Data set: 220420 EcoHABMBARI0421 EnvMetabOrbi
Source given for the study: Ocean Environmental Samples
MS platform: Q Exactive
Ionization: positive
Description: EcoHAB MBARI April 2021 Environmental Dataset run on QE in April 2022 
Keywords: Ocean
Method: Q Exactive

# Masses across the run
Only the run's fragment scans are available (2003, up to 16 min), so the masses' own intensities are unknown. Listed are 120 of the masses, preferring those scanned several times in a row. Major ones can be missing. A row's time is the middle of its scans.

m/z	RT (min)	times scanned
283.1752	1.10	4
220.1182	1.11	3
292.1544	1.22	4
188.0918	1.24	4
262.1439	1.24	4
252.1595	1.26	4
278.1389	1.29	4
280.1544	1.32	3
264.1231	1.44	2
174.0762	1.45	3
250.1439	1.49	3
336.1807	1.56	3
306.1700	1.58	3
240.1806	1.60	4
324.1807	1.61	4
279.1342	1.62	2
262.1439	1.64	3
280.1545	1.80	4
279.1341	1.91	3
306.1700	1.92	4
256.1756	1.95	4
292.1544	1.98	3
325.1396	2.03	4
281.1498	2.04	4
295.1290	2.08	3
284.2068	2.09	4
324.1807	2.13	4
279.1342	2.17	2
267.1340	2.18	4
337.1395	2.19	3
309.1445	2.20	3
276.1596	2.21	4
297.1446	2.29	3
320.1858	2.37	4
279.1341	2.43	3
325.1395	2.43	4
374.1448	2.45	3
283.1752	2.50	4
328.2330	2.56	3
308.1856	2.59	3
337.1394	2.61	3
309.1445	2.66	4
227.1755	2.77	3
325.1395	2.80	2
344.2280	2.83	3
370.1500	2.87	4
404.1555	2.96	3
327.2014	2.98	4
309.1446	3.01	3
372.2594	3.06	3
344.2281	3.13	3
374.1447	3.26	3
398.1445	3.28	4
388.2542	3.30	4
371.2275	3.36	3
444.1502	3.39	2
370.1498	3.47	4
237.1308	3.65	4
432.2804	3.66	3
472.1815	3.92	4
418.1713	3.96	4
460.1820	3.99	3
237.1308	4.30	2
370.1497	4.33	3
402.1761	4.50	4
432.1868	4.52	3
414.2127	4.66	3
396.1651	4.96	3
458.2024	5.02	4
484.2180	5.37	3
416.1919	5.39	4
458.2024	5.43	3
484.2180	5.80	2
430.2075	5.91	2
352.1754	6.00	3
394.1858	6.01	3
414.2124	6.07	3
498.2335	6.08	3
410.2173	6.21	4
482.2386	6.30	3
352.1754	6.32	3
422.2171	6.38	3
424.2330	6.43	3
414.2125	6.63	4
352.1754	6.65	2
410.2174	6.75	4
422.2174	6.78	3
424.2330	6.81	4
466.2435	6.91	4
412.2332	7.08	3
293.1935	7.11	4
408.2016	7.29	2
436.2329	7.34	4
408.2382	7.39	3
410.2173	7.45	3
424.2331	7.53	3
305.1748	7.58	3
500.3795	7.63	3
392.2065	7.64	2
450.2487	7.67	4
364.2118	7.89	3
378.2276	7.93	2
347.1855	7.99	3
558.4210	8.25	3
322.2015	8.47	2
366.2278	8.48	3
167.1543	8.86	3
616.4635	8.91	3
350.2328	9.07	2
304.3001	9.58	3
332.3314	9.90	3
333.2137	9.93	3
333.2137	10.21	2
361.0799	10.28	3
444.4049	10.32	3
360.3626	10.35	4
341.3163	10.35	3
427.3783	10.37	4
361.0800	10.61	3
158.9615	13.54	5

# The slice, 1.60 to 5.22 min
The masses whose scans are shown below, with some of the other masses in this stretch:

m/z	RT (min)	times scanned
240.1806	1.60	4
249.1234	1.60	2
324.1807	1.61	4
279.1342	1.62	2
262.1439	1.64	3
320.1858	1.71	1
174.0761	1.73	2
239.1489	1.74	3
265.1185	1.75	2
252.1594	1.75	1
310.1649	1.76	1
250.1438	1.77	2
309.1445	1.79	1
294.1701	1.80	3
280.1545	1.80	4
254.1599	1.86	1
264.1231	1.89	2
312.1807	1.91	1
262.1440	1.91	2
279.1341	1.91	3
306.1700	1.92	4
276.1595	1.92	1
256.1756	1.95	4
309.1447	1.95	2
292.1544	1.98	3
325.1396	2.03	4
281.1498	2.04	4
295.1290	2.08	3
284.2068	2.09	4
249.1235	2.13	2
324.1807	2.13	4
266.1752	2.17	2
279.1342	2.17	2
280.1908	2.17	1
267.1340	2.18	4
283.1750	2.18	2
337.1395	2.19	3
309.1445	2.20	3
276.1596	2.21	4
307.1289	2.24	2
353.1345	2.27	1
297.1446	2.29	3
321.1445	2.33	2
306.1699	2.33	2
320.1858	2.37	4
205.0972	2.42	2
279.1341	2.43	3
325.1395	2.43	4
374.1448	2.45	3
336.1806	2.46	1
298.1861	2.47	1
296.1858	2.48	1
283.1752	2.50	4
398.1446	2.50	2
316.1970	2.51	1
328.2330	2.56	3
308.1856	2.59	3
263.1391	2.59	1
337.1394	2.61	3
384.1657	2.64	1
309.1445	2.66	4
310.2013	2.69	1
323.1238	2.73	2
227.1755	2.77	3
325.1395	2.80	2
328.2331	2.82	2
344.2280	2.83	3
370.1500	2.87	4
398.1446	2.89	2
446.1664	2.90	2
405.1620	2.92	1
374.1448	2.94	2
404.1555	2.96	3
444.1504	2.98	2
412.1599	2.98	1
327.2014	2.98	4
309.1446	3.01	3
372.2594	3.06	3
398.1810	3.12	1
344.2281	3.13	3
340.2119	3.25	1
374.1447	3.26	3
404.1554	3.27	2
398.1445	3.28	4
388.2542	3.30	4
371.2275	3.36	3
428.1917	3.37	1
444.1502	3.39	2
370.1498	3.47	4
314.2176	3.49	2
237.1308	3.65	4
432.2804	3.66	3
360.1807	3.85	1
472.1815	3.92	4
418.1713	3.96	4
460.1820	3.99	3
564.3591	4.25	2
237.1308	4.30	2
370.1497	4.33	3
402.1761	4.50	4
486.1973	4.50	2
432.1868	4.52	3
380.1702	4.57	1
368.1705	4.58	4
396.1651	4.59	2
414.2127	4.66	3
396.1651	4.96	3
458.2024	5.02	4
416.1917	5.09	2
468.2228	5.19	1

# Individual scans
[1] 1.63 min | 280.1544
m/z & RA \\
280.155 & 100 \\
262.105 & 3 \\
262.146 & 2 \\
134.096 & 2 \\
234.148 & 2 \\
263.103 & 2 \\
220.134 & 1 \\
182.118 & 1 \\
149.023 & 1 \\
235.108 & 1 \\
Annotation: Composition C15H22NO4+; not identified further. Confidence 0.95.
Peak assignments: 280.155 = C15H22NO4+ precursor; 234.148 = C14H20NO2+; 220.134 = C13H18NO2+; 182.118 = C10H16NO2+; 149.023 = C8H5O3+; 134.096 = C9H12N+

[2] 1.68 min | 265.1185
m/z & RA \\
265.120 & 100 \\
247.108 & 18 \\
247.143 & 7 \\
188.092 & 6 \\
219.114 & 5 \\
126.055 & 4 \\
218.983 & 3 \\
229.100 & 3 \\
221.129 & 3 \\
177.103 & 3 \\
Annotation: Neutral losses: H2O to 247.108, CO2 to 221.129, CH2O2 to 219.114. Small ions: 126.055 C6H8NO2+. No confident formula. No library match.

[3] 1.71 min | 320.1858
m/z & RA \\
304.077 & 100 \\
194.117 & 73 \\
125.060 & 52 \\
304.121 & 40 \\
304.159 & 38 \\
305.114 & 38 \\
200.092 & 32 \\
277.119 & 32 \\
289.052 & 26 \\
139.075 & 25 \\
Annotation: Best ion formula, uncertain: C18H26NO4+. Much of the strong signal is not assigned to this ion.

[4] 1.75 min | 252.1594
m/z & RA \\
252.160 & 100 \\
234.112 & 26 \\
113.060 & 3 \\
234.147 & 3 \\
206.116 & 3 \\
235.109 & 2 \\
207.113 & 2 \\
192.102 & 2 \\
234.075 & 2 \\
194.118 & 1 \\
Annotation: Best ion formula, uncertain: C14H22NO3+.

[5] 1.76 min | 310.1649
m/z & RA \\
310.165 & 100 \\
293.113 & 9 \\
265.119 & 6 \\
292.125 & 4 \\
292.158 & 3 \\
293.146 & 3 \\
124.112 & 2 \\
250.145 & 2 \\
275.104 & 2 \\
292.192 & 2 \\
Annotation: Composition C16H24NO5+; not identified further. This ion alone may not settle the call.

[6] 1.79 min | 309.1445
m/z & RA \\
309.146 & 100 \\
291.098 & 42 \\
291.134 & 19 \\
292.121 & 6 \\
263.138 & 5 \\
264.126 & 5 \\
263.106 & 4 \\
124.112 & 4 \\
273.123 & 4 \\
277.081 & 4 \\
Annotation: Composition C15H21N2O5+; not identified further.

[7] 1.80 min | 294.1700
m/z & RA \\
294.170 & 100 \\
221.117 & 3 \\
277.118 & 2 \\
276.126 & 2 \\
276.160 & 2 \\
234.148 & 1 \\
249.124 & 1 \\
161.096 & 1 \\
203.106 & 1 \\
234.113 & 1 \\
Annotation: Best ion formula, uncertain: C16H24NO4+. Confidence 0.89.
Peak assignments: 294.170 = C16H24NO4+ precursor; 276.160 = C16H22NO3+; 234.148 = C14H20NO2+; 234.113 = C13H16NO3+; 221.117 = C13H17O3+; 203.106 = C13H15O2+; 161.096 = C11H13O+

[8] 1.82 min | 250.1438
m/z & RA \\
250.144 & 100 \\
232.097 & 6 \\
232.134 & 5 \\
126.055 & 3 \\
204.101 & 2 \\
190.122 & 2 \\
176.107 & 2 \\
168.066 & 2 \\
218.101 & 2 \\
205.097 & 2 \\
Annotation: Composition C14H20NO3+; not identified further. Confidence 0.98.
Peak assignments: 250.144 = C14H20NO3+ precursor; 232.134 = C14H18NO2+; 190.122 = C12H16NO+; 176.107 = C11H14NO+; 168.066 = C8H10NO3+; 126.055 = C6H8NO2+

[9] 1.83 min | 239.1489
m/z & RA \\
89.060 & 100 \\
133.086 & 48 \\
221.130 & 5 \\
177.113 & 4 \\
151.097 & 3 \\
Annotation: Likely pentaethylene glycol, OCCOCCOCCOCCOCCO (C10H22O6, [M+H]+). Confidence 0.84.
Peak assignments: 177.113 = C8H17O4+; 133.086 = C6H13O3+; 89.060 = C4H9O2+
Ranked candidates for C10H22O6 [M+H]+: pentaethylene glycol, OCCOCCOCCOCCOCCO: 0.84; other: 0.16

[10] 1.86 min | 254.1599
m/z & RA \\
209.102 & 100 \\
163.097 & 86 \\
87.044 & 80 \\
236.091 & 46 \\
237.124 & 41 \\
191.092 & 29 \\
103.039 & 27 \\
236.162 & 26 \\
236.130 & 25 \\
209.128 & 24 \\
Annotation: C10H24NO6+; most likely C10H20O6 as [M+NH4]+. No structure assigned. Confidence 0.76.
Peak assignments: 209.102 = C8H17O6+; 191.092 = C8H15O5+; 163.097 = C7H15O4+; 103.039 = C4H7O3+; 87.044 = C4H7O2+

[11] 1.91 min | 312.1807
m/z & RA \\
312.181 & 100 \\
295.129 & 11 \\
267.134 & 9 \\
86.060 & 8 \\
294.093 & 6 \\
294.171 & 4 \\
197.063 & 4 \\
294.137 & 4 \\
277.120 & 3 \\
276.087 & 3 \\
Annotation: Composition C16H26NO5+; not identified further. This ion alone may not settle the call.

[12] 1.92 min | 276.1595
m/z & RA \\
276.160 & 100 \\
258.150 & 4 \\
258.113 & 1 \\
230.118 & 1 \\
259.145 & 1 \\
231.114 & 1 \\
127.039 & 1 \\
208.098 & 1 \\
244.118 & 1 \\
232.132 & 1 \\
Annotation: Composition C16H22NO3+; not identified further. Confidence 0.98.
Peak assignments: 276.160 = C16H22NO3+ precursor; 232.132 = C14H18NO2+; 230.118 = C14H16NO2+; 208.098 = C11H14NO3+; 127.039 = C6H7O3+
Ranked candidates for C16H21NO3 [M+H]+: Annotine, CC12CC34C5CCCN3CC=CC4(O)C1CC5OC2=O: 0.16; O=C1CC2=C(CCCN3CCC4=CCC(O)CC423)CO1: 0.12; Annotinine, CC1CC23C4CCCN2CC2OC2C13C1CC4OC1=O: 0.10; CCCC12C3CCCN1C=CC(=O)C2C1CC3OC1=O: 0.06; other: 0.56

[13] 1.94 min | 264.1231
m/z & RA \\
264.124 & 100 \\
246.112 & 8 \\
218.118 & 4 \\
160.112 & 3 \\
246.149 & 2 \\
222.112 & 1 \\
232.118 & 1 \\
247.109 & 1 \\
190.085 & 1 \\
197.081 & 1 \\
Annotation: Composition C14H18NO4+; not identified further. Confidence 1.00.
Peak assignments: 264.124 = C14H18NO4+ precursor; 218.118 = C13H16NO2+; 197.081 = C10H13O4+; 160.112 = C11H14N+

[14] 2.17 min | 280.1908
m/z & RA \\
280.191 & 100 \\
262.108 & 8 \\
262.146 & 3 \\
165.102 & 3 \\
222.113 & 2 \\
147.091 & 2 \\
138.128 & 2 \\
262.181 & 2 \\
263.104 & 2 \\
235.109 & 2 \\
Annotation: Best ion formula, uncertain: C16H26NO3+.

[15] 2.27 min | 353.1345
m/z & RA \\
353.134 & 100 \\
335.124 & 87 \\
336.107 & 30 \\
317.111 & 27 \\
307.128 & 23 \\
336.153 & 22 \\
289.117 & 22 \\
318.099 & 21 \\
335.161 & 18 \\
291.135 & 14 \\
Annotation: Best ion formula, uncertain: C16H21N2O7+. Confidence 0.60.
Peak assignments: 353.134 = C16H21N2O7+ precursor; 336.107 = C16H18NO7+; 335.124 = C16H19N2O6+; 307.128 = C15H19N2O5+; 291.135 = C15H19N2O4+

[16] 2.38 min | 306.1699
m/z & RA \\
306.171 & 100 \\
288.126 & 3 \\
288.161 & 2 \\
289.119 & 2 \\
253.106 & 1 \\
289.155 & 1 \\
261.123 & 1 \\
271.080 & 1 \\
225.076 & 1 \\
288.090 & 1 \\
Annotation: Composition C17H24NO4+; not identified further. This scan alone may not settle the call.

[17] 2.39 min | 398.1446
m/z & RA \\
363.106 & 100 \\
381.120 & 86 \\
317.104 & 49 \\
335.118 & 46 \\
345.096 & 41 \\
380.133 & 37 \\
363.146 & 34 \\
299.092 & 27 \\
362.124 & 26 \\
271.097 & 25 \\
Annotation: Composition C18H24NO9+; not identified further.

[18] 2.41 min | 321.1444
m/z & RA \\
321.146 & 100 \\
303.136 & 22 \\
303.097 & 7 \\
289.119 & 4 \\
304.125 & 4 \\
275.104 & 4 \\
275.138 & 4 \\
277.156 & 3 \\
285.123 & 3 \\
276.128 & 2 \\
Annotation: Best ion formula, uncertain: C16H21N2O5+. This scan alone may not settle the call.

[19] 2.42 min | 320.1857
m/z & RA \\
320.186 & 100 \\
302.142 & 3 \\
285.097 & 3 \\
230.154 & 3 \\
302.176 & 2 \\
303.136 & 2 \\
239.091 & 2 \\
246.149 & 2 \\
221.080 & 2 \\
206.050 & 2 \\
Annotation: Best ion formula, uncertain: C18H26NO4+.

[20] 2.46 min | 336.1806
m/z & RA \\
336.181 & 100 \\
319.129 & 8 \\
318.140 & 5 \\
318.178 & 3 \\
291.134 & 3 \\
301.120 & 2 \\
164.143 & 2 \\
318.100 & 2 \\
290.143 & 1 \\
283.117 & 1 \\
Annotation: Best ion formula, uncertain: C18H26NO5+.

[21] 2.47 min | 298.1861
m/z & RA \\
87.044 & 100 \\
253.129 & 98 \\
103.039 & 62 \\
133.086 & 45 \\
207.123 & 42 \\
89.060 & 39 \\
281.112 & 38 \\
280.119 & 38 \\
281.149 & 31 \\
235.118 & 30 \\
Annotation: C12H28NO7+; most likely C12H24O7 as [M+NH4]+. No structure assigned. This scan alone may not settle the call. Confidence 0.74.
Peak assignments: 253.129 = C10H21O7+; 235.118 = C10H19O6+; 207.123 = C9H19O5+; 133.086 = C6H13O3+; 103.039 = C4H7O3+; 89.060 = C4H9O2+; 87.044 = C4H7O2+
Ranked candidates for C12H24O7 [M+NH4]+: CCOC(=O)COCCOCCOCCOCCO: 0.21; other: 0.79

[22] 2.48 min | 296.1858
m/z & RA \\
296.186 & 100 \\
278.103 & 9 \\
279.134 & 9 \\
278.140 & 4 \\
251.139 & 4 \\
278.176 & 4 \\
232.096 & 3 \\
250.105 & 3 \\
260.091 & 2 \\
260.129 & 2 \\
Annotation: Best ion formula, uncertain: C16H26NO4+.

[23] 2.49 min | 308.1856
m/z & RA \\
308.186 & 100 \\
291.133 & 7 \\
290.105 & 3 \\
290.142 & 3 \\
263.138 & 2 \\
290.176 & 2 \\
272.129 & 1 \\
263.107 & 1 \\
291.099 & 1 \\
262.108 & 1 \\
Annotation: Best ion formula, uncertain: C17H26NO4+. The call may need more than this one scan.

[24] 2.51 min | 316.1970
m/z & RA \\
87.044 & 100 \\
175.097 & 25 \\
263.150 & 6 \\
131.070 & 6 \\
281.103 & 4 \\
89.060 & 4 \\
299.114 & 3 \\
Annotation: Best ion formula, uncertain: C12H30NO8+. Confidence 0.66.
Peak assignments: 263.150 = C12H23O6+; 131.070 = C6H11O3+; 87.044 = C4H7O2+

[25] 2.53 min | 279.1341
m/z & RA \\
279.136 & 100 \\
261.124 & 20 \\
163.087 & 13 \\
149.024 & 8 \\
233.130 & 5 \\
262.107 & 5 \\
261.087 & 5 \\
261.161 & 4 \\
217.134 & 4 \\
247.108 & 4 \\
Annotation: Neutral losses: NH3 to 262.107, H2O to 261.124, CH4O to 247.108, CH2O2 to 233.130. Tentative formulas, best first: C14H19N2O4+, score 0.96. If right, neutral C14H18N2O4, [M+H]+. If C14H19N2O4+: fragments: 261.124 C14H17N2O3+, 247.108 C13H15N2O3+, 233.130 C13H17N2O2+, 217.134 C13H17N2O+, 163.087 C9H11N2O+, 149.024 C8H5O3+. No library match.

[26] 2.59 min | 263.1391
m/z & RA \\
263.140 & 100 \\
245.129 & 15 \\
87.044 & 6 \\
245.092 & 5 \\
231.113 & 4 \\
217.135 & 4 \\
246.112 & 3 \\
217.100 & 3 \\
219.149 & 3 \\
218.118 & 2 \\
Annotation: Best ion formula, uncertain: C14H19N2O3+. Confidence 0.90.
Peak assignments: 263.140 = C14H19N2O3+ precursor; 246.112 = C14H16NO3+; 245.129 = C14H17N2O2+; 231.113 = C13H15N2O2+; 219.149 = C13H19N2O+; 218.118 = C13H16NO2+; 87.044 = C4H7O2+

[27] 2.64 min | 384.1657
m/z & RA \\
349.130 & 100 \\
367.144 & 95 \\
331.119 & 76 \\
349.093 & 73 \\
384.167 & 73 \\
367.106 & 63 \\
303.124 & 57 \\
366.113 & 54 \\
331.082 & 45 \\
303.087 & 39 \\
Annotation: C18H26NO8+; most likely C18H22O8 as [M+NH4]+. No structure assigned.

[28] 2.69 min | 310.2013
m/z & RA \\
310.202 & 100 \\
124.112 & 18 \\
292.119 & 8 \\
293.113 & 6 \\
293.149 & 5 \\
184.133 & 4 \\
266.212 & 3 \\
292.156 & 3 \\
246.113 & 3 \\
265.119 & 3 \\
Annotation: Best ion formula, uncertain: C17H28NO4+.

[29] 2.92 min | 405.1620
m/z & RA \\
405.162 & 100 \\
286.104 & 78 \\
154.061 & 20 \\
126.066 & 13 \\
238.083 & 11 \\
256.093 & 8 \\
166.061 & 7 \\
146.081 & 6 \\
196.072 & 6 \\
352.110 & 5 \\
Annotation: Small ions: 166.061 C7H8N3O2+, 154.061 C6H8N3O2+, 146.081 C6H12NO3+, 126.066 C5H8N3O+. Tentative formulas, best first: C15H25N4O9+, score 0.26. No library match.

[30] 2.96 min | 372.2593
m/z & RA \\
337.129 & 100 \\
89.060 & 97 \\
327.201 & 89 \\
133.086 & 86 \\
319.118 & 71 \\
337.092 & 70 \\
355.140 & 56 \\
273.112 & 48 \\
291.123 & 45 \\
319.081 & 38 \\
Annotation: Composition C16H38NO8+; not identified further. This scan alone may not settle the call. Much of the strong signal is not assigned to this ion.

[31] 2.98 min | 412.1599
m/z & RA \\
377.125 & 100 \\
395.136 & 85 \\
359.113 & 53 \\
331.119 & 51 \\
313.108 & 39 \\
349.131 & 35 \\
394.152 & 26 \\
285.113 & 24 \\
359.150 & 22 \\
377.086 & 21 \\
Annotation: C19H26NO9+; most likely C19H22O9 as [M+NH4]+. No structure assigned. Confidence 0.95.
Peak assignments: 359.113 = C19H19O7+; 331.119 = C18H19O6+; 313.108 = C18H17O5+; 285.113 = C17H17O4+

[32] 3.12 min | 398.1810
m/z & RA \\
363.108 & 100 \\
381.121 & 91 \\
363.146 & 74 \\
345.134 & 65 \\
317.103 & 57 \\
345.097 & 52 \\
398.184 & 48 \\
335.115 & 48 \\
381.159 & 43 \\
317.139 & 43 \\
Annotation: C19H28NO8+; most likely C19H24O8 as [M+NH4]+. No structure assigned.

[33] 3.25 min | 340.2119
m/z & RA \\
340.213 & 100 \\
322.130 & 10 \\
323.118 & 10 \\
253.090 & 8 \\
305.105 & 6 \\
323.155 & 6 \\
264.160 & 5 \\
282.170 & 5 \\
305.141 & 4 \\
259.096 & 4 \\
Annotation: Best ion formula, uncertain: C18H30NO5+. The call may need more than this one scan.

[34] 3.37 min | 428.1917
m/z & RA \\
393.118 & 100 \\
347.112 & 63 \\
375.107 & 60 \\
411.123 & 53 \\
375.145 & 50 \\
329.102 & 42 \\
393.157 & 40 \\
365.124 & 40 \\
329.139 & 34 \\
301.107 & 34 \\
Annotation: C20H30NO9+; most likely C20H26O9 as [M+NH4]+. No structure assigned. Confidence 0.97.
Peak assignments: 375.145 = C20H23O7+; 365.124 = C18H21O8+; 347.112 = C18H19O7+; 329.139 = C19H21O5+; 329.102 = C18H17O6+; 301.107 = C17H17O5+

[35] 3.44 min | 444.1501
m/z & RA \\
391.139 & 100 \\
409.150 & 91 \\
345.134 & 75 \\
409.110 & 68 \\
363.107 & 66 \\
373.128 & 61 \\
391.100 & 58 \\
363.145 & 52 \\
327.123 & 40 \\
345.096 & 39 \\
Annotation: C19H26NO11+; most likely C19H22O11 as [M+NH4]+. No structure assigned.

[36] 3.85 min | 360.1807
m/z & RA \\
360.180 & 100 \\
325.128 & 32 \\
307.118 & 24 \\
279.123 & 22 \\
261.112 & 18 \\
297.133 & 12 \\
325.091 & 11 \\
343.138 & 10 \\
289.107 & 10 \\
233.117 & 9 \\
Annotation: No confident formula. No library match.

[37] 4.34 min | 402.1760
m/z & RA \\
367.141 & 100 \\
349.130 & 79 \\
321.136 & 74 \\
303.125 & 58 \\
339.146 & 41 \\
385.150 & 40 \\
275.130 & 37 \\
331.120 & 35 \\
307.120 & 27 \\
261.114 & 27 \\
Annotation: Composition C18H28NO9+; not identified further. This scan alone may not settle the call.

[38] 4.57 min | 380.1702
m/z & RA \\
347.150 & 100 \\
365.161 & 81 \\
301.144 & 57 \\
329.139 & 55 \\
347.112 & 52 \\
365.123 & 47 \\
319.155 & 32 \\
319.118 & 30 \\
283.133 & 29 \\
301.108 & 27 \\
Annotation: Composition C19H26NO7+; not identified further. This ion alone may not settle the call. Confidence 0.91.
Peak assignments: 319.155 = C18H23O5+; 319.118 = C17H19O6+; 301.144 = C18H21O4+; 301.108 = C17H17O5+; 283.133 = C18H19O3+

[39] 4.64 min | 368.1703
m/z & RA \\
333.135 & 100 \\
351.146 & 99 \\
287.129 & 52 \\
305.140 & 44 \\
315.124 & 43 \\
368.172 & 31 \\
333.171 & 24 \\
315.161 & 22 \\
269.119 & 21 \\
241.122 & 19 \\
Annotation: C18H26NO7+; most likely C18H22O7 as [M+NH4]+. No structure assigned.

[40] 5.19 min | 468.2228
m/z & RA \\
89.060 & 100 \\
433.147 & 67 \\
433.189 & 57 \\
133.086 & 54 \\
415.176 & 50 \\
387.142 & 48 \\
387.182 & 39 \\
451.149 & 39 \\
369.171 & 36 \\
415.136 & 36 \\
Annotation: Best ion formula, uncertain: C23H34NO9+. Confidence 0.56.
Peak assignments: 415.176 = C23H27O7+; 387.182 = C22H27O6+; 369.171 = C22H25O5+; 133.086 = C6H13O3+; 89.060 = C4H9O2+

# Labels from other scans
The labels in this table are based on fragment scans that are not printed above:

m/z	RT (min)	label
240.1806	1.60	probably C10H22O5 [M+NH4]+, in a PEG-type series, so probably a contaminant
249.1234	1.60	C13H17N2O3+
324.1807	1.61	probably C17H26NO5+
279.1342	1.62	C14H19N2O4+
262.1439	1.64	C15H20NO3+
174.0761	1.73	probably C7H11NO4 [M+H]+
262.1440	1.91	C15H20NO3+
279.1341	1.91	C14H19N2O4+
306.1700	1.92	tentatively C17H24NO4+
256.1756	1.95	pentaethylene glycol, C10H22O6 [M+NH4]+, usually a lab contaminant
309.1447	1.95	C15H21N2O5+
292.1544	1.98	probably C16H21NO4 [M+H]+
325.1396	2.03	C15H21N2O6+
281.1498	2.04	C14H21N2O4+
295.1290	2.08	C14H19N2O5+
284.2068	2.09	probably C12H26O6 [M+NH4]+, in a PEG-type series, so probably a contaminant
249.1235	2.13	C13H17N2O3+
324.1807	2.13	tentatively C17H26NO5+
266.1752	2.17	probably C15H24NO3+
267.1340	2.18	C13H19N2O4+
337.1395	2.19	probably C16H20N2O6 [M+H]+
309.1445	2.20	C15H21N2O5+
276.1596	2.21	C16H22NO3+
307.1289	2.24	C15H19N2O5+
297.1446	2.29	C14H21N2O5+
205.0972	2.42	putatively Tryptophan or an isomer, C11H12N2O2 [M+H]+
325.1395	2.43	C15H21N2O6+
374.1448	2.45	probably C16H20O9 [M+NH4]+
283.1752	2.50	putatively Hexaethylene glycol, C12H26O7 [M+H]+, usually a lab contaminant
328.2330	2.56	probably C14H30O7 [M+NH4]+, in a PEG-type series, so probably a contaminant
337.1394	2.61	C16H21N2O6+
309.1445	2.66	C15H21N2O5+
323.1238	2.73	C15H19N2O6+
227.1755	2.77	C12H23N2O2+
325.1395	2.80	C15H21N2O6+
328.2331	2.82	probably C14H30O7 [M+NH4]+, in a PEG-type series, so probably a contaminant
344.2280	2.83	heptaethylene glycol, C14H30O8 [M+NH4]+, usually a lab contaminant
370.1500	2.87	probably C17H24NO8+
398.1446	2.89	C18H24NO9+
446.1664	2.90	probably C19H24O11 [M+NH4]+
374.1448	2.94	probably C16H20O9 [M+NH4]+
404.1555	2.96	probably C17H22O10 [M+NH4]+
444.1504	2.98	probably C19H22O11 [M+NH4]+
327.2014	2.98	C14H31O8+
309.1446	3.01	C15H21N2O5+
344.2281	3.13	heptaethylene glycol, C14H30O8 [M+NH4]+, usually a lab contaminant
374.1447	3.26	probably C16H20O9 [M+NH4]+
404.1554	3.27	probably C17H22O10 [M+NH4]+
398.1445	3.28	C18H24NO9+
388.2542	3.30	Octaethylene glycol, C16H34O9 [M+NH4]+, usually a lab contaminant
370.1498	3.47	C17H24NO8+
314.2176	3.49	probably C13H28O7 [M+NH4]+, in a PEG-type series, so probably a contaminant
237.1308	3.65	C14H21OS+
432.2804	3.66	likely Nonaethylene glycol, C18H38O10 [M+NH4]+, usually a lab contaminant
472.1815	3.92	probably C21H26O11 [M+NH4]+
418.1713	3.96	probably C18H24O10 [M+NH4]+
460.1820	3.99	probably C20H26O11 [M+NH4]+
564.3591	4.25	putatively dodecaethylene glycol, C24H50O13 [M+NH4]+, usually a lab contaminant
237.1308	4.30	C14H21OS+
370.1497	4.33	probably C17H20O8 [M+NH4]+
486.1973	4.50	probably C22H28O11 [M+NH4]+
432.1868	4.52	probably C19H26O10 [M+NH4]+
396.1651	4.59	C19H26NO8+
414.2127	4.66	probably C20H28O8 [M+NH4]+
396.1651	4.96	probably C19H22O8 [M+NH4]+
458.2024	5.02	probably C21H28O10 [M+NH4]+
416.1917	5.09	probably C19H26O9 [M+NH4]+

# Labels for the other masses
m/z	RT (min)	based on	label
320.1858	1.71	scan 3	tentatively C18H26NO4+ (the spectrum may be mixed)
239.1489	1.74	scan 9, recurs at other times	likely pentaethylene glycol, C10H22O6 [M+H]+, usually a lab contaminant (perhaps background, or a peak's tail)
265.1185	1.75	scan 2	unknown
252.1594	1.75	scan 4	tentatively C14H22NO3+
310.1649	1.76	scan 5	probably C16H24NO5+
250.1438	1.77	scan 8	C14H20NO3+
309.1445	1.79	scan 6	probably C15H21N2O5+
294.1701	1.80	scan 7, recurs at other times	tentatively C16H24NO4+ (perhaps background, or a peak's tail)
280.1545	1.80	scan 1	C15H22NO4+
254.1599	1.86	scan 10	probably C10H20O6 [M+NH4]+
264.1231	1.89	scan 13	C14H18NO4+
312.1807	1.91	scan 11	probably C16H26NO5+
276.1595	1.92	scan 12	C16H22NO3+
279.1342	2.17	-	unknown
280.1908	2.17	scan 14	tentatively C16H26NO3+
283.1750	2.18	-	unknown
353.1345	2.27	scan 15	tentatively C16H21N2O7+
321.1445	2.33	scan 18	tentatively C16H21N2O5+
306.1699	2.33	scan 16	probably C17H24NO4+
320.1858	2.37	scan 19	tentatively C18H26NO4+
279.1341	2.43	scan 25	unknown
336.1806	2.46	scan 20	tentatively C18H26NO5+
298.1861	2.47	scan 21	probably C12H24O7 [M+NH4]+
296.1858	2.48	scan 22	tentatively C16H26NO4+
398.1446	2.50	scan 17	probably C18H24NO9+
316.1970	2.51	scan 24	tentatively C12H30NO8+
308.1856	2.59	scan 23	tentatively C17H26NO4+
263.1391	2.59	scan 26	tentatively C14H19N2O3+
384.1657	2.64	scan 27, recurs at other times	probably C18H22O8 [M+NH4]+ (perhaps background, or a peak's tail)
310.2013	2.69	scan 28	tentatively C17H28NO4+
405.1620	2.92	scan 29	unknown
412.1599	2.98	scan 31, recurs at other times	probably C19H22O9 [M+NH4]+ (perhaps background, or a peak's tail)
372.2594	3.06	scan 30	probably C16H38NO8+ (the spectrum may be mixed), in a PEG-type series, so probably a contaminant
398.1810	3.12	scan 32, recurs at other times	probably C19H24O8 [M+NH4]+ (perhaps background, or a peak's tail)
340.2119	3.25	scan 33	tentatively C18H30NO5+
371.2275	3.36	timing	probably [M+H]+ of the molecule that gives 388.2542 (Octaethylene glycol), usually a lab contaminant
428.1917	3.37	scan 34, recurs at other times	probably C20H26O9 [M+NH4]+ (perhaps background, or a peak's tail)
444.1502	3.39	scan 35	probably C19H22O11 [M+NH4]+
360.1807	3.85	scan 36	unknown
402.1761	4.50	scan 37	probably C18H28NO9+
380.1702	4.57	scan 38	probably C19H26NO7+
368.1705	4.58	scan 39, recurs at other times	probably C18H22O7 [M+NH4]+ (perhaps background, or a peak's tail)
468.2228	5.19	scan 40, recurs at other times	tentatively C23H34NO9+ (perhaps background, or a peak's tail)

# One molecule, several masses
- At 3.30 min, 2 masses probably come from one molecule, Octaethylene glycol (C16H34O9), usually a lab contaminant: 388.2542 [M+NH4]+ and 371.2275 [M+H]+.